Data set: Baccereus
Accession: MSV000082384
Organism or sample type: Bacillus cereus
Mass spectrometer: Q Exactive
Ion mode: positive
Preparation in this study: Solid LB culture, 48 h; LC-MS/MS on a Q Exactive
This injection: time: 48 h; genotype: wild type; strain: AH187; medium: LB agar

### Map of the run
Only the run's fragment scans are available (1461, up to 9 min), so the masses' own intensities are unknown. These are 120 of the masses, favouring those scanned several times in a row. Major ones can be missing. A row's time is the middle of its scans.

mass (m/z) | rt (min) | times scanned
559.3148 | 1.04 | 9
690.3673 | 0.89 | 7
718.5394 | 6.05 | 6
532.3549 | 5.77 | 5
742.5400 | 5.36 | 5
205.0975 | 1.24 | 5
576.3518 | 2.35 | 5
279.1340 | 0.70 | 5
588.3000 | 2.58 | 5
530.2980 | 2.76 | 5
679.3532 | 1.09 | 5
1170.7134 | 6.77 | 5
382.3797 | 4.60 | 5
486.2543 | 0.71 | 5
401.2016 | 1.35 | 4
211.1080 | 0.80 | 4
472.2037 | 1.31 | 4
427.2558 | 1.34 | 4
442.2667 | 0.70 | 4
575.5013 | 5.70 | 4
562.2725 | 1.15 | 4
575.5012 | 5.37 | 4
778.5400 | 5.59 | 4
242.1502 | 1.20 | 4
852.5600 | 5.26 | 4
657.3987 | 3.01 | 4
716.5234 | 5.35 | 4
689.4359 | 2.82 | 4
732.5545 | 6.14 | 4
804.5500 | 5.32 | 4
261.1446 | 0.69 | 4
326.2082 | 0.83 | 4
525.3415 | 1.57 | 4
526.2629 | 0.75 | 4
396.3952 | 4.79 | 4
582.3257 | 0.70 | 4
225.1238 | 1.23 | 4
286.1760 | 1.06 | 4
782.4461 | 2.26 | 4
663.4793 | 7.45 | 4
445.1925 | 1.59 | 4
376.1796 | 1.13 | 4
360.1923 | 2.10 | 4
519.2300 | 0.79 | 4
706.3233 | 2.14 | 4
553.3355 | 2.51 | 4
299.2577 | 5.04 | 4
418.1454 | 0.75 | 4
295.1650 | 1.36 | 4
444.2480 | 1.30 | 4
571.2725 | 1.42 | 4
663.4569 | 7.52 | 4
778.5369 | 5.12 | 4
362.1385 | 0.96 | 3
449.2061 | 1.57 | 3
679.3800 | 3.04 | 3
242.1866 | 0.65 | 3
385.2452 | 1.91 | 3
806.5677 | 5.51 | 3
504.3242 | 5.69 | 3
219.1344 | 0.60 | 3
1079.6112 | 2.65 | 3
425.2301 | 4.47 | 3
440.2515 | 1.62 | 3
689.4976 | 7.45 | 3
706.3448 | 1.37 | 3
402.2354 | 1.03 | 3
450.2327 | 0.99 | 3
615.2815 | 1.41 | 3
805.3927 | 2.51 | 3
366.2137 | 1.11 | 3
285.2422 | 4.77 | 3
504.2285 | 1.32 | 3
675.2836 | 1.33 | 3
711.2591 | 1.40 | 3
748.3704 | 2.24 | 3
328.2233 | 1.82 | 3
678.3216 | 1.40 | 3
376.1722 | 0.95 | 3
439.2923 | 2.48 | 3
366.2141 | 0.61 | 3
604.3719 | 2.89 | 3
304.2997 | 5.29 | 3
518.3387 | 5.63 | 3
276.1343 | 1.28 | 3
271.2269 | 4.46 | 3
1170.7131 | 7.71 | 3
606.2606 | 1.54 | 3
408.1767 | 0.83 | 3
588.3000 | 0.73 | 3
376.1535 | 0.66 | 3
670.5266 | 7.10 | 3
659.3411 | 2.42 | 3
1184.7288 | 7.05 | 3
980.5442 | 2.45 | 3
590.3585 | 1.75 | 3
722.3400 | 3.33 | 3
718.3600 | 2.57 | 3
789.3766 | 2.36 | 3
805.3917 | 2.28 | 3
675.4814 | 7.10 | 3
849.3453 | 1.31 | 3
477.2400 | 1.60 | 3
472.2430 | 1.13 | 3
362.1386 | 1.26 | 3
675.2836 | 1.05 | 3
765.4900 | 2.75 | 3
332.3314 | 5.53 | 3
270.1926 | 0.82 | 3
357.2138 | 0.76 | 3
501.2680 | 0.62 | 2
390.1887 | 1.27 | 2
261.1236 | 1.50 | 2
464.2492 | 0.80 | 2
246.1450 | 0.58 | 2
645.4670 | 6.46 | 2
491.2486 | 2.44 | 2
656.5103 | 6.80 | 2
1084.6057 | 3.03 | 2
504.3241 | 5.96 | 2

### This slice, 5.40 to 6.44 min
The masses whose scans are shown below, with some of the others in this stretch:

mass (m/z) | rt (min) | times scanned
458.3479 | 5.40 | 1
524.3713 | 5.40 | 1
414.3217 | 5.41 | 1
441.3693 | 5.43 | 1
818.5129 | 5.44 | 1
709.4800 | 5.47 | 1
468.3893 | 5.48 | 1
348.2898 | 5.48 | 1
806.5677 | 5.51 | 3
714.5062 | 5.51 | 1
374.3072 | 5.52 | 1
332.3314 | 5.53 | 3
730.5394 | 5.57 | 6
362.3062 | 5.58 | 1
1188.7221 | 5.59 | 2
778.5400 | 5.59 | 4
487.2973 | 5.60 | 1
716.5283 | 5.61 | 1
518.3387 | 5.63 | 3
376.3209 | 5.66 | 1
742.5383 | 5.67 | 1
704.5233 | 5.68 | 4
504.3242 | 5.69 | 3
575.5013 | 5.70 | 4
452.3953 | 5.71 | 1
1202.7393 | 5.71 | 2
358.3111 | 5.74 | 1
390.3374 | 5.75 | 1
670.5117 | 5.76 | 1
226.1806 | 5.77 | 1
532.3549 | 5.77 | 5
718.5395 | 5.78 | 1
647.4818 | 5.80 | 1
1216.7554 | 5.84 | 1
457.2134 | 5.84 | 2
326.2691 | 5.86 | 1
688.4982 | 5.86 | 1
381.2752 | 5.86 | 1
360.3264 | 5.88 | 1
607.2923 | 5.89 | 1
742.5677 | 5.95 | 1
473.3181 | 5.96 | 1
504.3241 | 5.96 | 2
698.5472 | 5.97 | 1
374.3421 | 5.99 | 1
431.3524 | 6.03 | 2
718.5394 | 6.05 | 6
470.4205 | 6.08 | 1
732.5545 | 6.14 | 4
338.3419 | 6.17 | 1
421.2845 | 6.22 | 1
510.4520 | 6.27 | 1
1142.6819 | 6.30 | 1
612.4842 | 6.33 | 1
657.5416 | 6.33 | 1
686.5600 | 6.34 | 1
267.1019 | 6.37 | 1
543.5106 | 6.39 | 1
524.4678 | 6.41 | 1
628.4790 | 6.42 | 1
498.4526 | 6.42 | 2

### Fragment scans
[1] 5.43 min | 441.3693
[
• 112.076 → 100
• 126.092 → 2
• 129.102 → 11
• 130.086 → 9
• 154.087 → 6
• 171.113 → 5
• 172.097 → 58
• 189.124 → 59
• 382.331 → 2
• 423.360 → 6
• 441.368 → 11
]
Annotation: Likely formula C25H48N2O4 ([M+H]+, ion C25H49N2O4+).
Peaks: 441.368: precursor; 423.360: C25H47N2O3+; 189.124: C8H17N2O3+; 172.097: C8H14NO3+; 171.113: C8H15N2O2+; 154.087: C8H12NO2+; 130.086: C6H12NO2+; 129.102: C6H13N2O+; 112.076: C6H10NO+

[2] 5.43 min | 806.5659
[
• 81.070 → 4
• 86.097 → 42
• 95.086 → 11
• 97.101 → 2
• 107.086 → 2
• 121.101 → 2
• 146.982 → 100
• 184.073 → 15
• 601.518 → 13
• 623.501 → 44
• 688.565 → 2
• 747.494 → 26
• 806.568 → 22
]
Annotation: Likely formula C44H82NO8P ([M+Na]+, ion C44H82NNaO8P+). Class: Glycerophospholipids.
Peaks: 806.568: precursor; 747.494: C41H73NaO8P+; 146.982: C2H5NaO4P+; 95.086: C7H11+; 86.097: C5H12N+

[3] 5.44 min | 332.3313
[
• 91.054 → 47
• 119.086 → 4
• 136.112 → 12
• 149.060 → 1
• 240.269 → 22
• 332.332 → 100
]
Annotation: The ion is C23H42N+.
Peaks: 332.332: precursor; 240.269: C16H34N+; 136.112: C9H14N+; 119.086: C9H11+; 91.054: C7H7+

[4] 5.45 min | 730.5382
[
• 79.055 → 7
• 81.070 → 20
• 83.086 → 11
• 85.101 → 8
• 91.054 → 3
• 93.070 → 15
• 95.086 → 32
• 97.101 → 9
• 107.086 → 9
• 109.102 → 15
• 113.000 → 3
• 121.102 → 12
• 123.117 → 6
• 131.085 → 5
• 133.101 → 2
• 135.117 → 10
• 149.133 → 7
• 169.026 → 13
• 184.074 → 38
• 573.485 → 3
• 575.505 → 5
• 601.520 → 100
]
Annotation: Likely formula C40H76NO8P ([M+H]+, ion C40H77NO8P+). Class: Glycerophospholipids.
Peaks: 601.520: C39H69O4+; 575.505: C37H67O4+; 184.074: C5H15NO4P+; 169.026: C4H10O5P+; 149.133: C11H17+; 135.117: C10H15+; 131.085: C10H11+; 123.117: C9H15+; 121.102: C9H13+; 109.102: C8H13+; 107.086: C8H11+; 97.101: C7H13+; 95.086: C7H11+; 93.070: C7H9+; 85.101: C6H13+; 83.086: C6H11+; 81.070: C6H9+; 79.055: C6H7+
Chance of each structure for C40H73O8P [M+NH4]+: CCC=CCC=CCC=CCCCCCCCC(=O)OC(COC(=O)CCCCCCCCCCCCCCCCC)COP(=O)(O)OC, p=0.19; something else, p=0.81

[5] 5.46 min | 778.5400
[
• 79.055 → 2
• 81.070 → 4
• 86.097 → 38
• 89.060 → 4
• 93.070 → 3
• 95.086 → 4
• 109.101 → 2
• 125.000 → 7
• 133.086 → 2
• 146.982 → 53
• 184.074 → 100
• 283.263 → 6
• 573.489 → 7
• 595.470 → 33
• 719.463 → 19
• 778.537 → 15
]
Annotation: The ion is C42H78NNaO8P+. Class: Glycerophospholipids.
Peaks: 778.537: precursor; 719.463: C39H69NaO8P+; 573.489: C37H65O4+; 283.263: C18H35O2+; 146.982: C2H5NaO4P+; 95.086: C7H11+; 86.097: C5H12N+; 81.070: C6H9+

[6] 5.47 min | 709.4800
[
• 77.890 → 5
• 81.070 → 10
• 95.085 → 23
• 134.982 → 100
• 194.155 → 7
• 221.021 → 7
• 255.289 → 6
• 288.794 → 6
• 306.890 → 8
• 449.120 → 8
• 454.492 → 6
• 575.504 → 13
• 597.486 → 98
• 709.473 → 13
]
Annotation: Likely formula C38H71O8P ([M+Na]+, ion C38H71NaO8P+). Class: Glycerophospholipids.
Peaks: 709.473: precursor; 134.982: CH5NaO4P+; 95.085: C7H11+; 81.070: C6H9+

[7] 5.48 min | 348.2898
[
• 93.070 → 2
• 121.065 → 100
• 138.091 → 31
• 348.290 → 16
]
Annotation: The ion is C22H38NO2+. Class: Phenols.
Peaks: 348.290: precursor; 138.091: C8H12NO+; 121.065: C8H9O+

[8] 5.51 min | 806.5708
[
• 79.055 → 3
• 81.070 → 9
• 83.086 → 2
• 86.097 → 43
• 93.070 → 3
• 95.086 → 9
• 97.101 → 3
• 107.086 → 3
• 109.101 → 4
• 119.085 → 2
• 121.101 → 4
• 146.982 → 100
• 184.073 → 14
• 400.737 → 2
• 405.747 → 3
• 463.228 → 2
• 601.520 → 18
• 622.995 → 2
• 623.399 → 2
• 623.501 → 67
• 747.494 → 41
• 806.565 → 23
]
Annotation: Likely formula C44H82NO8P ([M+Na]+, ion C44H82NNaO8P+). Class: Glycerophospholipids.
Peaks: 806.565: precursor; 747.494: C41H73NaO8P+; 601.520: C39H69O4+; 146.982: C2H5NaO4P+; 95.086: C7H11+; 86.097: C5H12N+; 81.070: C6H9+

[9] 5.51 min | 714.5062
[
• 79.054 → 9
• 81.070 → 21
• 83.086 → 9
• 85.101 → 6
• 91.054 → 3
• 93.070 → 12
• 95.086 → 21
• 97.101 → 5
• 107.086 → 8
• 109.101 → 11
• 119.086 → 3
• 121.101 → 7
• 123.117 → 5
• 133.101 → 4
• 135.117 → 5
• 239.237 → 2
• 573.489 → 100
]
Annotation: phosphatidylethanolamine; PE 34:3; C39H72NO8P; [M+H]+.
Peaks: 573.489: C37H65O4+; 135.117: C10H15+; 133.101: C10H13+; 123.117: C9H15+; 121.101: C9H13+; 109.101: C8H13+; 107.086: C8H11+; 97.101: C7H13+; 95.086: C7H11+; 93.070: C7H9+; 85.101: C6H13+; 83.086: C6H11+; 81.070: C6H9+; 79.054: C6H7+

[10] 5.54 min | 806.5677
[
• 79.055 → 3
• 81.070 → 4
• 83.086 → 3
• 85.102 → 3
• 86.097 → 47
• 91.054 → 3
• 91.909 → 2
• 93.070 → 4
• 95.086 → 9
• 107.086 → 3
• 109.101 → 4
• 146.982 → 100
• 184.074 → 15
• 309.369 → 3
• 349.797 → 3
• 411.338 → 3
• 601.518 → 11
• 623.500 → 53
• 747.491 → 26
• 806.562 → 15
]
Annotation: Likely formula C44H82NO8P ([M+Na]+, ion C44H82NNaO8P+). Class: Glycerophospholipids.
Peaks: 806.562: precursor; 747.491: C41H73NaO8P+; 146.982: C2H5NaO4P+; 95.086: C7H11+; 86.097: C5H12N+

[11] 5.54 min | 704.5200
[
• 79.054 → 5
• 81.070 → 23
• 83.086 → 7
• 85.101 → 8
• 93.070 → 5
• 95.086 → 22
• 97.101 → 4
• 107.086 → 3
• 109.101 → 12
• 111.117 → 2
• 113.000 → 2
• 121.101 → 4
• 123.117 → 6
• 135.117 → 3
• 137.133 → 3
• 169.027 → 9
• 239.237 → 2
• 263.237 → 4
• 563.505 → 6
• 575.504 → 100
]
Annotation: [M+NH4]+ of C38H71O8P; a weak lead is CCCCCC=CCC=CCCCCCCCC(=O)OC(COC(=O)CCCCCCCCCCCCCCC)COP(=O)(O)OC or something close to it. Class: Glycerophospholipids.
Peaks: 575.504: C37H67O4+; 563.505: C36H67O4+; 263.237: C18H31O+; 169.027: C4H10O5P+; 123.117: C9H15+; 121.101: C9H13+; 109.101: C8H13+; 97.101: C7H13+; 95.086: C7H11+; 93.070: C7H9+; 85.101: C6H13+; 83.086: C6H11+; 81.070: C6H9+; 79.054: C6H7+

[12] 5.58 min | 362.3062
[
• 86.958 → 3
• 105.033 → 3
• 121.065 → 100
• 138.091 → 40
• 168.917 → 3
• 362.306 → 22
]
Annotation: The ion is C23H40NO2+.
Peaks: 362.306: precursor; 138.091: C8H12NO+; 121.065: C8H9O+

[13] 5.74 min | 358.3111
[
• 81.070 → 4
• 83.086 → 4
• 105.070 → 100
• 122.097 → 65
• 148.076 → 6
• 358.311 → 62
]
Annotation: Likely formula C24H39NO ([M+H]+, ion C24H40NO+).
Peaks: 358.311: precursor; 148.076: C9H10NO+; 122.097: C8H12N+; 105.070: C8H9+; 81.070: C6H9+

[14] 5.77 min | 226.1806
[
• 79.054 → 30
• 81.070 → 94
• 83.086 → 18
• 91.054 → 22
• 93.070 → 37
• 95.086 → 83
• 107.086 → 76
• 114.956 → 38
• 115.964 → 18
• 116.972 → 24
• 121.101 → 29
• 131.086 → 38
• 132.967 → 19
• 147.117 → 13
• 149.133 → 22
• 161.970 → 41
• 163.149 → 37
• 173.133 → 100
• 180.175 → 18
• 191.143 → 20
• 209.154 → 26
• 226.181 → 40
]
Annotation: The ion is C13H24NO2+.
Peaks: 226.181: precursor; 209.154: C13H21O2+; 191.143: C13H19O+; 180.175: C12H22N+; 173.133: C13H17+; 163.149: C12H19+; 149.133: C11H17+; 147.117: C11H15+; 131.086: C10H11+; 121.101: C9H13+; 107.086: C8H11+; 95.086: C7H11+; 93.070: C7H9+; 91.054: C7H7+; 83.086: C6H11+; 81.070: C6H9+; 79.054: C6H7+

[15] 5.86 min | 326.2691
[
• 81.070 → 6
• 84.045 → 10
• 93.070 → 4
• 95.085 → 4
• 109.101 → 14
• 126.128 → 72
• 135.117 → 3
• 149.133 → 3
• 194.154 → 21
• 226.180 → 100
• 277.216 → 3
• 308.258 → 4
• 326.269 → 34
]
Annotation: Likely formula C19H35NO3 ([M+H]+, ion C19H36NO3+).
Peaks: 326.269: precursor; 226.180: C13H24NO2+; 194.154: C12H20NO+; 126.128: C8H16N+; 109.101: C8H13+; 95.085: C7H11+; 84.045: C4H6NO+; 81.070: C6H9+

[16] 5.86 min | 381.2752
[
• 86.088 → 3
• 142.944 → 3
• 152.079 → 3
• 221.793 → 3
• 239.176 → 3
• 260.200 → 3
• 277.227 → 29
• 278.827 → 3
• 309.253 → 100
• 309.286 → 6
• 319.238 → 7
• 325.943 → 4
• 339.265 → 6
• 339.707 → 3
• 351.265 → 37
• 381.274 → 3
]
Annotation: Best ion formula, uncertain: C21H37N2O4+.
Peaks: 381.274: precursor; 351.265: C20H35N2O3+; 339.265: C19H35N2O3+; 319.238: C19H31N2O2+; 309.253: C18H33N2O2+; 277.227: C17H29N2O+

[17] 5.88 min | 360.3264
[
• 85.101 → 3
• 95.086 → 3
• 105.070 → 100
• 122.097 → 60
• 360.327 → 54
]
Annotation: Likely formula C24H41NO ([M+H]+, ion C24H42NO+). Class: Fatty Acyls.
Peaks: 360.327: precursor; 122.097: C8H12N+; 105.070: C8H9+

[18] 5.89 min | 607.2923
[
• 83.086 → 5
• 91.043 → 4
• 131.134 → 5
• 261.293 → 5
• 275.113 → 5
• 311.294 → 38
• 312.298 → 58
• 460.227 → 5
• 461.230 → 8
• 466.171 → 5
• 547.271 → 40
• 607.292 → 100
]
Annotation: Precursor loses C2H4O2 to 547.271. By mass alone: 83.086 C6H11+. Formula: undetermined. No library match.

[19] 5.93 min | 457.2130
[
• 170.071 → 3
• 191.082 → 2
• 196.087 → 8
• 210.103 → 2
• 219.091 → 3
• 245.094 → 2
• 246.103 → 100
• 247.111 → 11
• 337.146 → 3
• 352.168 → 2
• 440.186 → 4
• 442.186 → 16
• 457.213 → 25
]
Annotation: Tentatively Sudan Black B, CC1(C)Nc2cccc3c(N=Nc4ccc(N=Nc5ccccc5)c5ccccc45)ccc(c23)N1 (C29H24N6, [M+H]+).
Peaks: 457.213: precursor; 247.111: C16H13N3+•; 246.103: C16H12N3+; 196.087: C12H10N3+
Chance of each structure for C29H24N6 [M+H]+: Sudan Black B, CC1(C)Nc2cccc3c(N=Nc4ccc(N=Nc5ccccc5)c5ccccc45)ccc(c23)N1, p=0.68; CC1(C)Nc2cccc3ccc(N=Nc4ccc(N=Nc5ccccc5)c5ccccc45)c(c23)N1, p=0.08; something else, p=0.24

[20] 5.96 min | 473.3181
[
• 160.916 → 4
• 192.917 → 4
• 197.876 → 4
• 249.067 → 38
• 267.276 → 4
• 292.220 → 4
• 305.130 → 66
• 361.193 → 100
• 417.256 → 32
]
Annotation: Likely formula C29H45O3P ([M+H]+, ion C29H46O3P+). Class: Benzene and substituted derivatives.
Peaks: 417.256: C25H38O3P+; 361.193: C21H30O3P+; 305.130: C17H22O3P+; 249.067: C13H14O3P+
Chance of each structure for C29H45O3P [M+H]+: CC(C)(C)c1ccc(OP(C)(=O)Oc2ccc(C(C)(C)C)cc2C(C)(C)C)c(C(C)(C)C)c1, p=0.25; bis(2,4-ditert-butylphenyl) methyl phosphite, COP(Oc1ccc(C(C)(C)C)cc1C(C)(C)C)Oc1ccc(C(C)(C)C)cc1C(C)(C)C, p=0.14; Cc1cc(C(C)(C)C)c(OP(O)Oc2ccc(C(C)(C)C)cc2C(C)(C)C)c(C(C)(C)C)c1, p=0.11; something else, p=0.50

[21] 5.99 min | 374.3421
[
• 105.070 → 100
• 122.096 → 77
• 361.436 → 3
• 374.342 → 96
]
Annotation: The ion is C25H44NO+. Class: Fatty Acyls.
Peaks: 374.342: precursor; 122.096: C8H12N+; 105.070: C8H9+

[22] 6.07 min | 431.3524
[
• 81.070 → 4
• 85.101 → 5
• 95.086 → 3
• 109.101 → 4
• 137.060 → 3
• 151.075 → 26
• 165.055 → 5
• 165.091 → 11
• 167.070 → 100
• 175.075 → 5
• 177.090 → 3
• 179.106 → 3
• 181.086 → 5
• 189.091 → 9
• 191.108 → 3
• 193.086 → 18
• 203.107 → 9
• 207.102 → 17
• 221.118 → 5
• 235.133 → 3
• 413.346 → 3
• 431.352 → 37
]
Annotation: The ion is C28H47O3+.
Peaks: 431.352: precursor; 221.118: C13H17O3+; 207.102: C12H15O3+; 203.107: C13H15O2+; 193.086: C11H13O3+; 189.091: C12H13O2+; 181.086: C10H13O3+; 175.075: C11H11O2+; 167.070: C9H11O3+; 165.091: C10H13O2+; 165.055: C9H9O3+; 151.075: C9H11O2+; 85.101: C6H13+

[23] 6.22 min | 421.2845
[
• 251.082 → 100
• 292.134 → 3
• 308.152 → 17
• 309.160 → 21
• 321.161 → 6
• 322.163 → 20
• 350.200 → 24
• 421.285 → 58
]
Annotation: Likely formula C27H36N2O2 ([M+H]+, ion C27H37N2O2+). Class: Anthracenes.
Peaks: 421.285: precursor; 350.200: C22H26N2O2+•; 321.161: C20H21N2O2+; 309.160: C19H21N2O2+; 308.152: C19H20N2O2+•; 251.082: C15H11N2O2+
Chance of each structure for C27H36N2O2 [M+H]+: 1-(2-ethylhexylamino)-4-(pentylamino)anthracene-9,10-dione, CCCCCNc1ccc(NCC(CC)CCCC)c2c1C(=O)c1ccccc1C2=O, p=0.10; CCCCCCCCNc1ccc(NCCCCC)c2c1C(=O)c1ccccc1C2=O (in silico), p=0.09; CCCCC(CC)CNc1ccc(NCCC(C)C)c2c1C(=O)c1ccccc1C2=O, p=0.09; something else, p=0.72

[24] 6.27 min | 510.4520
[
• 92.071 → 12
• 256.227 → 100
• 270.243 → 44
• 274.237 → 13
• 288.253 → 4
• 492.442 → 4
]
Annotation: Best ion formula, uncertain: C31H60NO4+.
Peaks: 274.237: C15H32NO3+; 270.243: C16H32NO2+; 256.227: C15H30NO2+; 92.071: C3H10NO2+

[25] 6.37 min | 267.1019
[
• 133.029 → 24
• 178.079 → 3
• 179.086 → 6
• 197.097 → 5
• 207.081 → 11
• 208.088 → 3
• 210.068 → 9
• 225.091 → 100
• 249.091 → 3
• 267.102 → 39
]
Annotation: The ion is C17H15O3+. This scan alone may not settle the call.
Peaks: 267.102: precursor; 225.091: C15H13O2+; 207.081: C15H11O+; 197.097: C14H13O+; 179.086: C14H11+; 133.029: C8H5O2+

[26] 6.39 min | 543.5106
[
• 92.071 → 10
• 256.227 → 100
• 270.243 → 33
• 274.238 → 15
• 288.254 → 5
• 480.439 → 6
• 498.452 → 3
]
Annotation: Best ion formula, uncertain: C32H67N2O4+.
Peaks: 288.254: C16H34NO3+; 274.238: C15H32NO3+; 270.243: C16H32NO2+; 256.227: C15H30NO2+; 92.071: C3H10NO2+

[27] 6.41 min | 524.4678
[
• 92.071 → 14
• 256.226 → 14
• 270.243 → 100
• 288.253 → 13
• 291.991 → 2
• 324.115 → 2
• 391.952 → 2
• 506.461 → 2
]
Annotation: Likely formula C32H61NO4 ([M+H]+, ion C32H62NO4+).
Peaks: 288.253: C16H34NO3+; 270.243: C16H32NO2+; 92.071: C3H10NO2+

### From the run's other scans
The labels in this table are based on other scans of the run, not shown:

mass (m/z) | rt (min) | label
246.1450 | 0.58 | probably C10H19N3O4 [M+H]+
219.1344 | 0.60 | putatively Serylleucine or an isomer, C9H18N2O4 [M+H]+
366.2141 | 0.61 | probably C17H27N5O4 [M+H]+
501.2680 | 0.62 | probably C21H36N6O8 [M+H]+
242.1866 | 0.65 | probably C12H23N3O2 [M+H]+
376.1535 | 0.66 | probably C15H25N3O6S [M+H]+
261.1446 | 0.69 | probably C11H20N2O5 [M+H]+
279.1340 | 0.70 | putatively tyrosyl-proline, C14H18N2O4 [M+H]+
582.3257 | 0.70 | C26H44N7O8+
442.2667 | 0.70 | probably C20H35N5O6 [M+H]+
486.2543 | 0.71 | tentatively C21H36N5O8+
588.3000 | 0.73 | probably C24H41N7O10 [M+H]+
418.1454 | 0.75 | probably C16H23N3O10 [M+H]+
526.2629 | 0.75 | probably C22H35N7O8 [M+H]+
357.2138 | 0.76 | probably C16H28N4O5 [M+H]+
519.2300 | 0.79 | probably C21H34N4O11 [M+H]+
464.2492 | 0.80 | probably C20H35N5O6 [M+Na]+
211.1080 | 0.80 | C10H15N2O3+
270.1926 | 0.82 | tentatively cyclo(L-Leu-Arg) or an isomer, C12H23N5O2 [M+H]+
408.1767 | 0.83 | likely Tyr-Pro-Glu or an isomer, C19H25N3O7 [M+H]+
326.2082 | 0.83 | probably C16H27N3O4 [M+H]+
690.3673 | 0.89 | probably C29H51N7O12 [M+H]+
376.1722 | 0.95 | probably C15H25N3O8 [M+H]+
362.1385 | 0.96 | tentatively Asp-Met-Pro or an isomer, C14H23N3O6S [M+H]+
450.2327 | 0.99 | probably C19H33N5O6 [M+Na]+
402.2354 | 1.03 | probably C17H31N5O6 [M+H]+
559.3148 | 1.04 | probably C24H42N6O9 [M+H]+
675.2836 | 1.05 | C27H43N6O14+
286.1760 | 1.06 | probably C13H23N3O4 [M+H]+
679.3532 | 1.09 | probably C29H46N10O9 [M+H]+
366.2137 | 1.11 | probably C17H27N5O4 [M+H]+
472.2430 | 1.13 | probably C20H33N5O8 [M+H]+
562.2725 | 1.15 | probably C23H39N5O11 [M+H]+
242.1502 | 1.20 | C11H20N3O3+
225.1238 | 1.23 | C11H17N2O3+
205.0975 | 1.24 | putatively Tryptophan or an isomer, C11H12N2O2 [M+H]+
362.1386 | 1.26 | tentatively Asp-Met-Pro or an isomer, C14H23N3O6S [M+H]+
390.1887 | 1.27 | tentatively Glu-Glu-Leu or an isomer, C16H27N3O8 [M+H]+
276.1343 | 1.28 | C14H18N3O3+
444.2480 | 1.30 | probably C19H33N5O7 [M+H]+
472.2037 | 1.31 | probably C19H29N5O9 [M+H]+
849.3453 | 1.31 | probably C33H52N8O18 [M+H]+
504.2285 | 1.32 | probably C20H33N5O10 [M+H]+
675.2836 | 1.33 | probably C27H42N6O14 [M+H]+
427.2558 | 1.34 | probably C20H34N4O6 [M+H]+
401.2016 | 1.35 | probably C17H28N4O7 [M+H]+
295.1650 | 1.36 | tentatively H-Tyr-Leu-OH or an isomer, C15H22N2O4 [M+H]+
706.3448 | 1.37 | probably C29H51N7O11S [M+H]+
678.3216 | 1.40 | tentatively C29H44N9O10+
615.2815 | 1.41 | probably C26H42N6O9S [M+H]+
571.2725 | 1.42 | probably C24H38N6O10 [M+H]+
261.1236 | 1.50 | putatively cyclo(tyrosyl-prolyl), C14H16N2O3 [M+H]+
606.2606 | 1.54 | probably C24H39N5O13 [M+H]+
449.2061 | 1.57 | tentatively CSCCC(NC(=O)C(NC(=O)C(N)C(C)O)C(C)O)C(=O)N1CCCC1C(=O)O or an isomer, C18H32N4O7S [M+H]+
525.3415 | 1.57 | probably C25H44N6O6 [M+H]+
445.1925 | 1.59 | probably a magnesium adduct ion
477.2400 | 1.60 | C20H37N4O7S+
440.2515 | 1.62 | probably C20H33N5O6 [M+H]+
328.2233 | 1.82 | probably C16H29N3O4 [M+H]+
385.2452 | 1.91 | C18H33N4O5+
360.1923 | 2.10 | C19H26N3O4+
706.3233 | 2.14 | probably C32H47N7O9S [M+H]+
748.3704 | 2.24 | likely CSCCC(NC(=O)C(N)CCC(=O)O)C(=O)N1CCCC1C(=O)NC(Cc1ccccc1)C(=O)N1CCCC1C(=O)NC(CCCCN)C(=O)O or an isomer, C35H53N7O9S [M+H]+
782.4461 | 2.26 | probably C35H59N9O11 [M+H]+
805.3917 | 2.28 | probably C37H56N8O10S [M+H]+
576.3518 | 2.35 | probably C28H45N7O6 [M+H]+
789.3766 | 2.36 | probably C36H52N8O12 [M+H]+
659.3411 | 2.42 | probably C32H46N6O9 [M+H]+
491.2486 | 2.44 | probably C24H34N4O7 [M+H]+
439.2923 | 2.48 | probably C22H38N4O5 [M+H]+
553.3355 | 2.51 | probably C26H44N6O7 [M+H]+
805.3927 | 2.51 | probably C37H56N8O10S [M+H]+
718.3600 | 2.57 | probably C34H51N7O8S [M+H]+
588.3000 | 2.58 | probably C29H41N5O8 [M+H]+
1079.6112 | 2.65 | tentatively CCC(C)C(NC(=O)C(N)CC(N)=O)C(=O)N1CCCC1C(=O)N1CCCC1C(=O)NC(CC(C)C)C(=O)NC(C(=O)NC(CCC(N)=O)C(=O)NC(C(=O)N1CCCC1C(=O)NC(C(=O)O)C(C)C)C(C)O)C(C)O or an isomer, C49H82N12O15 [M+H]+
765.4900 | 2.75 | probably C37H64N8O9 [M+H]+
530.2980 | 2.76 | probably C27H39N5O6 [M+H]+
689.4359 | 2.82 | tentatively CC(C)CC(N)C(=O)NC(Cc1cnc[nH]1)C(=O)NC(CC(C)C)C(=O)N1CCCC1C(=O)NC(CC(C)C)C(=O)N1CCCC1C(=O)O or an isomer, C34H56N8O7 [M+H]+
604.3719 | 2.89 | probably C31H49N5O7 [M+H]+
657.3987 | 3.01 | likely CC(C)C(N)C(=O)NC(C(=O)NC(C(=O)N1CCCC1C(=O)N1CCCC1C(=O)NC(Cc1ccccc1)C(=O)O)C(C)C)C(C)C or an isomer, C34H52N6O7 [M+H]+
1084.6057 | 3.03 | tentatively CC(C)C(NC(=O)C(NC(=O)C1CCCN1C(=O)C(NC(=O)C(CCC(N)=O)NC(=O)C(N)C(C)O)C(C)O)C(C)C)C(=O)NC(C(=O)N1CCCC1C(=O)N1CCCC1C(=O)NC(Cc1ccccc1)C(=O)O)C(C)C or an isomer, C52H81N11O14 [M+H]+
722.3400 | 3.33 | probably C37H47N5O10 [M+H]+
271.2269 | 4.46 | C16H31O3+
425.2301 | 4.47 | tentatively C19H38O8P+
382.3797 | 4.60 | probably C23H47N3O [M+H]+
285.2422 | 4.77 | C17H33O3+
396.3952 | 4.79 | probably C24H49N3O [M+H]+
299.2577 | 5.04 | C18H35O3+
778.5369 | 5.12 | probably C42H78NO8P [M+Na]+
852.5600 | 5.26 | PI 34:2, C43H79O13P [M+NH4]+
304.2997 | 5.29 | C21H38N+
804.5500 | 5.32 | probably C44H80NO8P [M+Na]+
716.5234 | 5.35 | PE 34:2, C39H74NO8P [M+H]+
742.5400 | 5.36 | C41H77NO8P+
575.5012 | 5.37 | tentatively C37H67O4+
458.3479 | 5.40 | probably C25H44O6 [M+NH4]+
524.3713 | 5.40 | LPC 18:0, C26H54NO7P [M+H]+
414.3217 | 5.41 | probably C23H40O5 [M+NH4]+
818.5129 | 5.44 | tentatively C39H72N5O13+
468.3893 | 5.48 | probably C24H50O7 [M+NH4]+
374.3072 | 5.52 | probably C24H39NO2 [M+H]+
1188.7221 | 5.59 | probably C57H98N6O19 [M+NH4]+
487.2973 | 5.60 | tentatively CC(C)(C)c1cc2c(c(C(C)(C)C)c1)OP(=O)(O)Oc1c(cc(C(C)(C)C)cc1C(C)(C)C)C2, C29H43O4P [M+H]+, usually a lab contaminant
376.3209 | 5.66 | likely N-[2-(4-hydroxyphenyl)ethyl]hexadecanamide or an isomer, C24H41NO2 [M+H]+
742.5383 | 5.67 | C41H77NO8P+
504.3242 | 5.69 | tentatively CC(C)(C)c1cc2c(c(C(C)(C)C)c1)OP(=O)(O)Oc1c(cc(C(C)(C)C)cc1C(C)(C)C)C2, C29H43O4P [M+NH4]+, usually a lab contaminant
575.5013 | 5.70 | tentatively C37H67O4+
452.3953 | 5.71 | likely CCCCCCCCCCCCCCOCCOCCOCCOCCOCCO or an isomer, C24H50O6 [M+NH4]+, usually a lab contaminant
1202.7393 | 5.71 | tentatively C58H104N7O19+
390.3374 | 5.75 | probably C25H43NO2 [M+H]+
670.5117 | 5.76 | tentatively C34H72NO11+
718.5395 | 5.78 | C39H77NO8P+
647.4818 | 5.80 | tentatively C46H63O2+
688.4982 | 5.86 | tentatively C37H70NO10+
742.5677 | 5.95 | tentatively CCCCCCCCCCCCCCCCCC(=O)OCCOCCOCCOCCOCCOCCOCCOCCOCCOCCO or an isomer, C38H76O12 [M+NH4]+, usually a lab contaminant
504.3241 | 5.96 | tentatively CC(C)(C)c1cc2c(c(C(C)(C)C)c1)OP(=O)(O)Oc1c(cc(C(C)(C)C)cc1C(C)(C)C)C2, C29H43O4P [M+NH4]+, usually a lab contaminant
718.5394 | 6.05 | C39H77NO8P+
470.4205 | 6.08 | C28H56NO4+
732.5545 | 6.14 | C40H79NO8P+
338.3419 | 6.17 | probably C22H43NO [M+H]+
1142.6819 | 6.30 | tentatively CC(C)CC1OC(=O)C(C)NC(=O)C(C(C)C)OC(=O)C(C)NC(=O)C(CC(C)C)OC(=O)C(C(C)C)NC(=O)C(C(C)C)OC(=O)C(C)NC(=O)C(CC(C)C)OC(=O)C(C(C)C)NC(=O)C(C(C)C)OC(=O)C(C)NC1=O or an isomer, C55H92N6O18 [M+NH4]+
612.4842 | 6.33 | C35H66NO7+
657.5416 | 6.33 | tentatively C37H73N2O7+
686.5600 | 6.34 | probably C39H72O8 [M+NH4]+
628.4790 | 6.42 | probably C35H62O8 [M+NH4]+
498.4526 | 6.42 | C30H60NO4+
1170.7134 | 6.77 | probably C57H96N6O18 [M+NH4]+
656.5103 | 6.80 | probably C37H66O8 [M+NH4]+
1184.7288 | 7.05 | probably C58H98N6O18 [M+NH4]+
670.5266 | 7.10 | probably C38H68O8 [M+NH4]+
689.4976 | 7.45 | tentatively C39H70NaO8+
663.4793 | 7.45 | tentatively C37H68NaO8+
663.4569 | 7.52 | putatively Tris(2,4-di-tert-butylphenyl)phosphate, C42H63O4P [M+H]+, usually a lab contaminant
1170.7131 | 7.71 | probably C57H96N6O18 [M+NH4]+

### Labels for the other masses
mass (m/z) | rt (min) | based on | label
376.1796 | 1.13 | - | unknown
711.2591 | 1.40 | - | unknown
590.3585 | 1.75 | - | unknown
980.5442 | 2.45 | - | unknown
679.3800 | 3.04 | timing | probably [M+Na]+ of the molecule that gives 657.3987 (C34H52N6O7)
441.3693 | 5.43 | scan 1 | probably C25H48N2O4 [M+H]+
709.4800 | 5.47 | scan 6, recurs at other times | probably C38H71O8P [M+Na]+ (perhaps background, or a peak's tail)
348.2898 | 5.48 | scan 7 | C22H38NO2+
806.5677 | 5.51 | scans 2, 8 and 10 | probably C44H82NO8P [M+Na]+
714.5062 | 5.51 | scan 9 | PE 34:3, C39H72NO8P [M+H]+
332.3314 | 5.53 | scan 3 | C23H42N+
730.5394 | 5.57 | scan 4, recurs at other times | probably C40H76NO8P [M+H]+ (perhaps background, or a peak's tail)
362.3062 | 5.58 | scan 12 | C23H40NO2+
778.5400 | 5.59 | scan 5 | C42H78NNaO8P+
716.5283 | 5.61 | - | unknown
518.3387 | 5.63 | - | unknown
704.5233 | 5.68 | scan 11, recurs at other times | tentatively CCCCCC=CCC=CCCCCCCCC(=O)OC(COC(=O)CCCCCCCCCCCCCCC)COP(=O)(O)OC or an isomer, C38H71O8P [M+NH4]+ (perhaps background, or a peak's tail)
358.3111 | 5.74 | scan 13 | probably C24H39NO [M+H]+
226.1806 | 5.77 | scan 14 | C13H24NO2+
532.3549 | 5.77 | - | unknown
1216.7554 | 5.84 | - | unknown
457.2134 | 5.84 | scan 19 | tentatively Sudan Black B, C29H24N6 [M+H]+, usually a lab contaminant
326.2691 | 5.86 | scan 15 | probably C19H35NO3 [M+H]+
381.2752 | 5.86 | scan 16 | tentatively C21H37N2O4+
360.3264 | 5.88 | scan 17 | probably C24H41NO [M+H]+
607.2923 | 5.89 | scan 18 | unknown
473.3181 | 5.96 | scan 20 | probably C29H45O3P [M+H]+
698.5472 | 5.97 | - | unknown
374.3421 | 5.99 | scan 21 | C25H44NO+
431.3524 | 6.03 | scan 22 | C28H47O3+
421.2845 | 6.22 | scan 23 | probably C27H36N2O2 [M+H]+
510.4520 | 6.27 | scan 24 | tentatively C31H60NO4+
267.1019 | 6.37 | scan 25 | probably C17H15O3+
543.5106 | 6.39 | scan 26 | tentatively C32H67N2O4+
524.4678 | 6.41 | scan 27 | probably C32H61NO4 [M+H]+
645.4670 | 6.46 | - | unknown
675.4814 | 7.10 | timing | probably [M+Na]+ of the molecule that gives 670.5266 (C38H68O8)

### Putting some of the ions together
- At 3.01 min, 2 masses probably come from one molecule, likely CC(C)C(N)C(=O)NC(C(=O)NC(C(=O)N1CCCC1C(=O)N1CCCC1C(=O)NC(Cc1ccccc1)C(=O)O)C(C)C)C(C)C or an isomer (C34H52N6O7): 657.3987 [M+H]+ and 679.3800 [M+Na]+.
- At 7.10 min, 2 masses probably come from one molecule, C38H68O8: 670.5266 [M+NH4]+ and 675.4814 [M+Na]+.